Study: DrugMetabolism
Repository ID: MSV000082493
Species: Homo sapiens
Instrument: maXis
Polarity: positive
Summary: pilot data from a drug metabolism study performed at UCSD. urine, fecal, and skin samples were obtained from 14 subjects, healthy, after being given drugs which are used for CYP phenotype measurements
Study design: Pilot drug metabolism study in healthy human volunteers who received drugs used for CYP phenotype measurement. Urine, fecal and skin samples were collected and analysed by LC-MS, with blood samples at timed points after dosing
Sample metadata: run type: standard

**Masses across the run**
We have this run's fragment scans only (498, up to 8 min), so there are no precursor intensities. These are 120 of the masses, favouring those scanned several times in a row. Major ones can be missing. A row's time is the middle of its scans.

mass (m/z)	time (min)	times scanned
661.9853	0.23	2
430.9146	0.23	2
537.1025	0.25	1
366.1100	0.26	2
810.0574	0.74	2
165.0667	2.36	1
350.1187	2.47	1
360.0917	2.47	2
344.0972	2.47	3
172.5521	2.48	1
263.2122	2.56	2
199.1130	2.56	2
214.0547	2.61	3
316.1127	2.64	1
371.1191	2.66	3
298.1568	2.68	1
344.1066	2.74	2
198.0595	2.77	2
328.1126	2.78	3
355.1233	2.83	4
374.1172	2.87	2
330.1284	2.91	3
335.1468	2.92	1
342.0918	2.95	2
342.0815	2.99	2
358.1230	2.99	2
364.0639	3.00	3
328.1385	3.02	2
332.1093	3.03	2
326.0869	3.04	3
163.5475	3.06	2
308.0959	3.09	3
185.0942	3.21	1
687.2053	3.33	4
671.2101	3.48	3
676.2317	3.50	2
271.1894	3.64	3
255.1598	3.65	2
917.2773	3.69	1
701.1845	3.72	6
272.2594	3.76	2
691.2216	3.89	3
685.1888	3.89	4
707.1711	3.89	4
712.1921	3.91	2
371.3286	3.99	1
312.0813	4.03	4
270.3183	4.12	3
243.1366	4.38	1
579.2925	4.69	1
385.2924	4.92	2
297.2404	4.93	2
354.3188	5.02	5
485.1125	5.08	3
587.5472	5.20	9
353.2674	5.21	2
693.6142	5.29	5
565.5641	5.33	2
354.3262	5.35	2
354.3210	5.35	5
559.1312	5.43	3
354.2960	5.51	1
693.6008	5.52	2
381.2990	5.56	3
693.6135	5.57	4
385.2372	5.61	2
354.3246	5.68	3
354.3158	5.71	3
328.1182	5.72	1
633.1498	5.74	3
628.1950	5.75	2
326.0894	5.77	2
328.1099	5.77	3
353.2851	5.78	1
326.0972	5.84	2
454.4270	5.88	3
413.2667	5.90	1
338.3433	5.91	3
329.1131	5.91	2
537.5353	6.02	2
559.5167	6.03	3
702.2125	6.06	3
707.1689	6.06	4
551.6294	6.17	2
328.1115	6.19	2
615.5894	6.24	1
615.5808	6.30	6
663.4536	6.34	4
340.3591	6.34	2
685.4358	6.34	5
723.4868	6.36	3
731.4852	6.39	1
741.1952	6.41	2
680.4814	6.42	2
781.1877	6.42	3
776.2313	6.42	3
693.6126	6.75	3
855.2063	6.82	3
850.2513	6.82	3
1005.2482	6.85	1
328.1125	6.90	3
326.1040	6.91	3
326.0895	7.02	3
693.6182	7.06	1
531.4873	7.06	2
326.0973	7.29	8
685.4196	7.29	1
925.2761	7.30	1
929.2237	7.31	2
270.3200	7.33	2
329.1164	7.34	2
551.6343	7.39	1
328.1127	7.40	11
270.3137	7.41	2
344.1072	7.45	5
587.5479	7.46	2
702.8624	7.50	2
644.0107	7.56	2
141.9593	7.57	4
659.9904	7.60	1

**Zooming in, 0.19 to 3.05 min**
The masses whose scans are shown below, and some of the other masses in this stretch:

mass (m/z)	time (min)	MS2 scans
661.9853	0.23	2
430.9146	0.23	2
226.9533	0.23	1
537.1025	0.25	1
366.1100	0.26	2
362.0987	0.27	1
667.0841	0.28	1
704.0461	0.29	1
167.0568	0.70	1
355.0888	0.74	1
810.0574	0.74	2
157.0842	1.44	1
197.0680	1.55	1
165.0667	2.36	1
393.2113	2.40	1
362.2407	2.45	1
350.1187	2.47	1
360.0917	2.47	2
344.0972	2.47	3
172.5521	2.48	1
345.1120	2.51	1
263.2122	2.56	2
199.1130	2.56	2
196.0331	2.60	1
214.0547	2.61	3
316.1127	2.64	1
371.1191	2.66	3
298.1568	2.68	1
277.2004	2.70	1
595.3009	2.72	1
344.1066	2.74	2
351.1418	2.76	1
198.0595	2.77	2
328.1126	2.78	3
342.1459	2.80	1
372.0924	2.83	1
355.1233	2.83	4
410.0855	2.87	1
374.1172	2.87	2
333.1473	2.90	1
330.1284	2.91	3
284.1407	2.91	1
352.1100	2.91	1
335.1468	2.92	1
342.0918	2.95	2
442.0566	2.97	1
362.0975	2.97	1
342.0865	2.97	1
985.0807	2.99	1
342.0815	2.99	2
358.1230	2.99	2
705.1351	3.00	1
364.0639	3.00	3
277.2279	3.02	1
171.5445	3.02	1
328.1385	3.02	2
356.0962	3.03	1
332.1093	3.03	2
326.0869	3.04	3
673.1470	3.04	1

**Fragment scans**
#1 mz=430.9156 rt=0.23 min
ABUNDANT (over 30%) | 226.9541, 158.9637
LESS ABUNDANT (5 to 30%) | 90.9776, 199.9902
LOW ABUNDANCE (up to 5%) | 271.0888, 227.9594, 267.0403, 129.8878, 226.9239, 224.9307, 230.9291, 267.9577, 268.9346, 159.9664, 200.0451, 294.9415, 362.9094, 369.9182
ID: Likely salt cluster ion.

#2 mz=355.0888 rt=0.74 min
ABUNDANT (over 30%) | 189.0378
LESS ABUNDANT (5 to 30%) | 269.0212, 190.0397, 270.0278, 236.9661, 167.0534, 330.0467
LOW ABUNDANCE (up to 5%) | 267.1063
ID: Formula candidates: C14H19N4O3S2+, score 0.10.

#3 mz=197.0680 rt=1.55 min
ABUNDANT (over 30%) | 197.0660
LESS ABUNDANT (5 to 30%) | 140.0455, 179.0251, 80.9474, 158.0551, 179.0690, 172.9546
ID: The ion is C7H9N4O3+. This scan alone may not settle the call.

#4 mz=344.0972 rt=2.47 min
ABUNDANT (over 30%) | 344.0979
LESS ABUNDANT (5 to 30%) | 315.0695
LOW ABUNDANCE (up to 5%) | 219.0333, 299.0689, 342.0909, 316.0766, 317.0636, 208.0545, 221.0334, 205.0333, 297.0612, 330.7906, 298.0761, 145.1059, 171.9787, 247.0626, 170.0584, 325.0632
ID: Likely formula C18H15ClFN3O ([M+H]+, ion C18H16ClFN3O+). This scan alone may not settle the call.
Ranked candidates for C18H15ClFN3O [M+H]+:
Cc1ncc(CN)n1-c1ccc(Cl)cc1C(=O)c1ccccc1F: 0.28
not listed: 0.72
Peak formulas, by exact mass:
170.0584 C11H8NO+
208.0545 C14H7FN+
219.0333 C11H8ClN2O+
247.0626 C13H12ClN2O+
315.0695 C17H13ClFN2O+
344.0979 precursor

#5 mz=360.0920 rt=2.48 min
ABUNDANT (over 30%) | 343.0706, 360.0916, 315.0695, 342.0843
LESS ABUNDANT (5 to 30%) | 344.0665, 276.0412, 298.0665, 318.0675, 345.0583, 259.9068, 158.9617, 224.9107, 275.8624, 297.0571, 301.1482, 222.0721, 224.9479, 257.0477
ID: Neutral losses: CH3NO to 315.0695. Formula candidates: C18H13F3N3O2+, score 0.38.

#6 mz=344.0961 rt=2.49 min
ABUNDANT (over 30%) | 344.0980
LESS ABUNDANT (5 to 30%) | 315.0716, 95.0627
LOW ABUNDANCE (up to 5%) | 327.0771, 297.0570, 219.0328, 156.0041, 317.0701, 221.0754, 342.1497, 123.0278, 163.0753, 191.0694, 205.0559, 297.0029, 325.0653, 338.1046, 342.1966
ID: Likely formula C18H15ClFN3O ([M+H]+, ion C18H16ClFN3O+).

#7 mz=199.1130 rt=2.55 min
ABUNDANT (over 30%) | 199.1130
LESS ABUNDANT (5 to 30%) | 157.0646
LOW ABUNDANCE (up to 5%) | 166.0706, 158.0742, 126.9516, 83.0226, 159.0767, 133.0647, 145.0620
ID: Best ion formula, uncertain: C14H15O+. May be an in-source fragment.

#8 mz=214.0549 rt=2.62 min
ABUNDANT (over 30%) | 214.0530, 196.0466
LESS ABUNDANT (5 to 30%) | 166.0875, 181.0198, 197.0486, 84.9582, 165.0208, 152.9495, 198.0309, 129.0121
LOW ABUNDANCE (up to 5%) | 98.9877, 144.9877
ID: The ion is C9H12NO3S+. This scan alone may not settle the call.

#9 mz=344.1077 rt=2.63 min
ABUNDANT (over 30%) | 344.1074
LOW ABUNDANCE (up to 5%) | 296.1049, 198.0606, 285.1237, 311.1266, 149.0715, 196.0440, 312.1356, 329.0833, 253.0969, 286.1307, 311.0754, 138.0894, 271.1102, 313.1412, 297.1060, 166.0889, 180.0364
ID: Best ion formula, uncertain: C17H18N3O3S+.

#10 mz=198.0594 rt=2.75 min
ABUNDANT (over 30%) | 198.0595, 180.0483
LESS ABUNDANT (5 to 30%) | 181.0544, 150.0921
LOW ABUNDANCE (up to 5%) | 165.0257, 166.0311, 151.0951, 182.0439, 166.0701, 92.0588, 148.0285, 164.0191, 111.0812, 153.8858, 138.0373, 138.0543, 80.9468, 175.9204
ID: Likely formula C9H11NO2S ([M+H]+, ion C9H12NO2S+).
Peak formulas, by exact mass:
150.0921 C9H12NO+
166.0311 C8H8NOS+
180.0483 C9H10NOS+
198.0595 precursor

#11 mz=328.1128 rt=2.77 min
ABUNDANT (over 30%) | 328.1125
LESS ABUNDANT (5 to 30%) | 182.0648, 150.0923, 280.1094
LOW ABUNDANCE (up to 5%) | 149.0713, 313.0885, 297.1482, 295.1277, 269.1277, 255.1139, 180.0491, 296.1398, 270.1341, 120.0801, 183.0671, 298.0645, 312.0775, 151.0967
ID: Best ion formula, uncertain: C17H18N3O2S+.
Peak formulas, by exact mass:
120.0801 C8H10N+
149.0713 C8H9N2O+
150.0923 C9H12NO+
255.1139 C15H15N2O2+
269.1277 C16H17N2O2+
296.1398 C17H18N3O2+
298.0645 C15H12N3O2S+
312.0775 C16H14N3O2S+
328.1125 precursor

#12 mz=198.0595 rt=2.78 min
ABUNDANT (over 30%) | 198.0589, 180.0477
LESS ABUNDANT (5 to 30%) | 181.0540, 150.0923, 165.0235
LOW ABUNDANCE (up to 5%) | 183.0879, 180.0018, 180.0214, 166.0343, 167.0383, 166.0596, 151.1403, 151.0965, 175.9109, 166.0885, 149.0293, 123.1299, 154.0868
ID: Likely formula C9H11NO2S ([M+H]+, ion C9H12NO2S+).
Peak formulas, by exact mass:
150.0923 C9H12NO+
180.0477 C9H10NOS+
198.0589 precursor

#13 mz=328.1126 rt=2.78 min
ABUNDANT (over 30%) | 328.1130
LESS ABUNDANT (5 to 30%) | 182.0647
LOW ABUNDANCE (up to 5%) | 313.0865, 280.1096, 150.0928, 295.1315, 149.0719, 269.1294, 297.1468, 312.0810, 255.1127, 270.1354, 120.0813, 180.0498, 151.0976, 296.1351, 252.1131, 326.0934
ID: Best ion formula, uncertain: C17H18N3O2S+.

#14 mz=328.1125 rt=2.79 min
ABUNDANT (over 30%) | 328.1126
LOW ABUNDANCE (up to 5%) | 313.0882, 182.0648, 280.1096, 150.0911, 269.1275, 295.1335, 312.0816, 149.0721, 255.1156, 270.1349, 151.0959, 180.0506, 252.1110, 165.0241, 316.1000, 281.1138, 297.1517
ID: Tentatively COc1c(C)cnc(CSc2nc(O)c3ccccc3n2)c1C (C17H17N3O2S, [M+H]+).

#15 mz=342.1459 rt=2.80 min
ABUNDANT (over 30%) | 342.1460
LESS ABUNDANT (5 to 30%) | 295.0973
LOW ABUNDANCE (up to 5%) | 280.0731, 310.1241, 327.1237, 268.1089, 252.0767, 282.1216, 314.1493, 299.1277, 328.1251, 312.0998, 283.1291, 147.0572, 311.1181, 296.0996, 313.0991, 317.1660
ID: Best ion formula, uncertain: C18H20N3O4+.

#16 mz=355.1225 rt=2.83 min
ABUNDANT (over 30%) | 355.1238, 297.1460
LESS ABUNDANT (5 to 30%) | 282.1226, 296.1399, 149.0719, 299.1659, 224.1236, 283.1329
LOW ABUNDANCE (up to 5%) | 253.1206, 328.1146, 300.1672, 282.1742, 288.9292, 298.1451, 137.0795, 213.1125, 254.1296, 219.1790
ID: Best ion formula, uncertain: C18H19N4O2S+.
Peak formulas, by exact mass:
149.0719 C8H9N2O+
213.1125 C12H13N4+
254.1296 C15H16N3O+
282.1226 C16H16N3O2+
296.1399 C17H18N3O2+
355.1238 precursor

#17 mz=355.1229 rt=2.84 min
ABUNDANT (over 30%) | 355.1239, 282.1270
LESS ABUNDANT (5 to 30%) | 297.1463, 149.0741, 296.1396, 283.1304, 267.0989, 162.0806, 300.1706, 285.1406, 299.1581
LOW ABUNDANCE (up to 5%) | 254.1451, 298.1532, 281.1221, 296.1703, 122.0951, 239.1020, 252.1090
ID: Likely metal adduct ion.

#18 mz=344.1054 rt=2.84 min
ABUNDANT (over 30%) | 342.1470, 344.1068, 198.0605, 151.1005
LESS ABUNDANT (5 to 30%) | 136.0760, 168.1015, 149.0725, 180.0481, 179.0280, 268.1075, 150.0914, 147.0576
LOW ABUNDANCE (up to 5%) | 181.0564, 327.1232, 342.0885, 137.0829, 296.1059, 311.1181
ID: Best ion formula, uncertain: C17H18N3O3S+. This scan alone may not settle the call.

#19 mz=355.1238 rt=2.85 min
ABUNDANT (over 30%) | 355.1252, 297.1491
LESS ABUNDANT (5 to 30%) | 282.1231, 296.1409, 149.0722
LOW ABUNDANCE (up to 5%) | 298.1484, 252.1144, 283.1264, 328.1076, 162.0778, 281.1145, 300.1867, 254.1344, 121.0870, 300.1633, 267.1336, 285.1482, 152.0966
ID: Formula candidates: C16H24N2O3PS+, score 0.12.

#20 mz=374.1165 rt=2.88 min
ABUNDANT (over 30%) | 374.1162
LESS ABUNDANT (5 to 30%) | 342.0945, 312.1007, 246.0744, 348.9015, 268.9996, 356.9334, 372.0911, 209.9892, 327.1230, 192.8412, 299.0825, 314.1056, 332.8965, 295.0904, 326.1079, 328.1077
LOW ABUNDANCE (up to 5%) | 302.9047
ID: Neutral losses: CH2O2 to 328.1077, C2H5NO2 to 299.0825.

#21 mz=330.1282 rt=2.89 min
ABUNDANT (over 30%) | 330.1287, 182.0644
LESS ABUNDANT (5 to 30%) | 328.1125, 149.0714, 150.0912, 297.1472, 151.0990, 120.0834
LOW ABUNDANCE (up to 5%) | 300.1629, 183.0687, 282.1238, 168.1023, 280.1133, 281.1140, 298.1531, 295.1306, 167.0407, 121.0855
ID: C17H19N3O2S, [M+H]+: Ufiprazole or an isomer (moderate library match). COc1ccc2nc(SCc3ncc(C)c(OC)c3C)[nH]c2c1. Belongs to Benzimidazoles.
Peak formulas, by exact mass:
120.0834 C5H14NS+
149.0714 C8H9N2O+
150.0912 C9H12NO+
168.1023 C9H14NO2+
182.0644 C9H12NOS+
330.1287 precursor

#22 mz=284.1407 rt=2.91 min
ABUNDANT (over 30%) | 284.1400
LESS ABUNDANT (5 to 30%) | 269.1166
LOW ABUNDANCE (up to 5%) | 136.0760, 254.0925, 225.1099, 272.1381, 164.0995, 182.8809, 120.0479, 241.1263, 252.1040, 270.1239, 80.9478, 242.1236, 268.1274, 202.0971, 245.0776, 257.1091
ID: Formula candidates: C16H18N3O2+, score 0.11.

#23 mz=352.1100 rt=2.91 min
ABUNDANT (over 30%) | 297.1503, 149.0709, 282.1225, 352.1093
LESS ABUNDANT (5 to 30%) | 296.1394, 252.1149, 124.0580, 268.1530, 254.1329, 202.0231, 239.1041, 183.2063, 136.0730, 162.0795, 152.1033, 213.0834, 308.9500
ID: Comes out with scan 21, and the two masses fit one molecule, C17H19N3O2S, as [M+H]+ there and [M+Na]+ here. So this ion is probably C17H19N3NaO2S+.

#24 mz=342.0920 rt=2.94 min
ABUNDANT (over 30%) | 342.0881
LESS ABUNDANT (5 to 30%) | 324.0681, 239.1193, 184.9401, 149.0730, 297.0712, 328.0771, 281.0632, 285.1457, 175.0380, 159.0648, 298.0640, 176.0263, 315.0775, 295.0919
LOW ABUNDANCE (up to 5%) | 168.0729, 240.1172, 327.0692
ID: Neutral losses: HCN to 315.0775, CH3NO to 297.0712.

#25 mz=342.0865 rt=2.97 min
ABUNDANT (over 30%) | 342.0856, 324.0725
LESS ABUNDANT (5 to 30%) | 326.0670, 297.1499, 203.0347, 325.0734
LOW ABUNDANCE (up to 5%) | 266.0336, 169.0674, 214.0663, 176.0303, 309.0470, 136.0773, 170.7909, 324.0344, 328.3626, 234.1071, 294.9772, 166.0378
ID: Neutral losses: H2O to 324.0725.

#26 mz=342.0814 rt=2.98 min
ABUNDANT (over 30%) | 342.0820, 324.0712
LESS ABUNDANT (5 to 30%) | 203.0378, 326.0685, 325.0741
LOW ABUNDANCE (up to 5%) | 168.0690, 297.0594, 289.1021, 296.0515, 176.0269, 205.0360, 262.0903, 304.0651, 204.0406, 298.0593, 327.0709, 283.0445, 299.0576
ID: Neutral formula C18H13ClFN3O ([M+H]+); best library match alpha-Hydroxymidazolam, SMILES OCc1ncc2n1-c1ccc(Cl)cc1C(c1ccccc1F)=NC2.
Peak formulas, by exact mass:
283.0445 C16H9ClFN2+
297.0594 C17H11ClFN2+
324.0712 C18H12ClFN3+
342.0820 precursor

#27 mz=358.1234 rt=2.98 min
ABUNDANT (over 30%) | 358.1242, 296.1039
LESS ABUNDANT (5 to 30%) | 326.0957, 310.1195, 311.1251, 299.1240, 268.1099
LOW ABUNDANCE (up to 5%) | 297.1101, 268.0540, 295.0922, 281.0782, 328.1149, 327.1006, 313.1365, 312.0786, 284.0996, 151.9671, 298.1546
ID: Best ion formula, uncertain: C18H20N3O3S+.

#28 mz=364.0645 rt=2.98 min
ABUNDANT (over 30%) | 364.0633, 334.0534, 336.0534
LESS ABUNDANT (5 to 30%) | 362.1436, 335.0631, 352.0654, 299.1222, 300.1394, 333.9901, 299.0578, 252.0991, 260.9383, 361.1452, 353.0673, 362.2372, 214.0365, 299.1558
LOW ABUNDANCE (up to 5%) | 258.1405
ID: Comes out with scan 26, and together they fit one molecule, C18H13ClFN3O, as [M+H]+ there and [M+Na]+ here. That would make the ion C18H13ClFN3NaO+.

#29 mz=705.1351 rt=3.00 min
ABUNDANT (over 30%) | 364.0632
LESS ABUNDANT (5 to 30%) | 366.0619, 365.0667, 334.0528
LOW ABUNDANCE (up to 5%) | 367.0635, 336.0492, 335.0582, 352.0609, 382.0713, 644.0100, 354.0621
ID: Comes out with scan 26, and the two masses fit one molecule, C18H13ClFN3O, as [M+H]+ there and [2M+Na]+ here. [2M+Na]+ of C18H13ClFN3O, probably alpha-Hydroxymidazolam, OCc1ncc2n1-c1ccc(Cl)cc1C(c1ccccc1F)=NC2. Likely class: Benzodiazepines. This ion alone may not settle the call.

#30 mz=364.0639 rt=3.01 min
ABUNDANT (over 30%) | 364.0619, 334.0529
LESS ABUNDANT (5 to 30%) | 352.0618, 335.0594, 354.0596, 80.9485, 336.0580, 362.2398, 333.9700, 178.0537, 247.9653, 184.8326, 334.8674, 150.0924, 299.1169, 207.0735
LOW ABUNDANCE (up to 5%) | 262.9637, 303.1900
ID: Comes out with scan 26, and the two masses fit one molecule, C18H13ClFN3O, as [M+H]+ there and [M+Na]+ here. So this ion is probably C18H13ClFN3NaO+.

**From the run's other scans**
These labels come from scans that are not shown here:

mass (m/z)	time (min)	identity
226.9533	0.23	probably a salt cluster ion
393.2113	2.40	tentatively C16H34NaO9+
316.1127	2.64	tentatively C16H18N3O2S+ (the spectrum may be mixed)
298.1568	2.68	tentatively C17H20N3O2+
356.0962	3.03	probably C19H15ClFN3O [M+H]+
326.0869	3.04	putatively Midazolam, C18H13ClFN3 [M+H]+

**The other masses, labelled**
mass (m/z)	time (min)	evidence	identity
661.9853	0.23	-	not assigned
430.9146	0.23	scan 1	probably a salt cluster ion
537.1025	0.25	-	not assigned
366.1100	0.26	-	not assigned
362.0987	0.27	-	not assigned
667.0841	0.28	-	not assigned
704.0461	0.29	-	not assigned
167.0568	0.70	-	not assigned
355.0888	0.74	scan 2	not assigned
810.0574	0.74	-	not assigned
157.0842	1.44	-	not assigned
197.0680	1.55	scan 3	probably C7H9N4O3+
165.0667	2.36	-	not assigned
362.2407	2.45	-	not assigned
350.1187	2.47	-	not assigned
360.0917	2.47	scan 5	not assigned
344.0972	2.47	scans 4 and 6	probably C18H15ClFN3O [M+H]+
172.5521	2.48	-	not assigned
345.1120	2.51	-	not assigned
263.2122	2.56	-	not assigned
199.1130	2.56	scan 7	tentatively C14H15O+
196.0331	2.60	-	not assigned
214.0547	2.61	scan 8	probably C9H12NO3S+
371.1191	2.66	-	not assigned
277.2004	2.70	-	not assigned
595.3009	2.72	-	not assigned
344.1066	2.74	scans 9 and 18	tentatively C17H18N3O3S+
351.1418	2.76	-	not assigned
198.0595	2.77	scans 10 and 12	probably C9H11NO2S [M+H]+
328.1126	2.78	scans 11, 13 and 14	tentatively COc1c(C)cnc(CSc2nc(O)c3ccccc3n2)c1C, C17H17N3O2S [M+H]+
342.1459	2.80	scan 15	tentatively C18H20N3O4+
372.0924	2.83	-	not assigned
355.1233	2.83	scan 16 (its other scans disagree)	tentatively C18H19N4O2S+
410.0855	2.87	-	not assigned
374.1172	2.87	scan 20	not assigned
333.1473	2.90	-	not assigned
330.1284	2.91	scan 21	tentatively Ufiprazole or an isomer, C17H19N3O2S [M+H]+
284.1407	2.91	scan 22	not assigned
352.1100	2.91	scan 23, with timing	probably [M+Na]+ of the molecule that gives 330.1284 (tentatively Ufiprazole or an isomer)
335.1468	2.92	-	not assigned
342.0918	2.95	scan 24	not assigned
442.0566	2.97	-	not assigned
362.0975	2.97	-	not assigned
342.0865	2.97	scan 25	not assigned
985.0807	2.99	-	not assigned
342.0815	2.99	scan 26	putatively alpha-Hydroxymidazolam, C18H13ClFN3O [M+H]+
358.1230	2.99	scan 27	tentatively C18H20N3O3S+
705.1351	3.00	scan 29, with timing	probably [2M+Na]+ of the molecule that gives 342.0815 (putatively alpha-Hydroxymidazolam)
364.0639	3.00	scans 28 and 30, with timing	probably [M+Na]+ of the molecule that gives 342.0815 (putatively alpha-Hydroxymidazolam)
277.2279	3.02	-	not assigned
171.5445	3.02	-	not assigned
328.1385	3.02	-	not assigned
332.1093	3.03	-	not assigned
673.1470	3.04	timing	probably [2M+Na]+ of the molecule that gives 326.0869 (putatively Midazolam)

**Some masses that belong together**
- At 2.91 min, 2 masses probably come from one molecule, tentatively Ufiprazole or an isomer (C17H19N3O2S): 330.1284 [M+H]+ and 352.1100 [M+Na]+.
- At 2.99 min, 3 masses probably come from one molecule, putatively alpha-Hydroxymidazolam (C18H13ClFN3O): 342.0815 [M+H]+, 364.0639 [M+Na]+ and 705.1351 [2M+Na]+.
- At 3.04 min, 2 masses probably come from one molecule, putatively Midazolam (C18H13ClFN3): 326.0869 [M+H]+ and 673.1470 [2M+Na]+.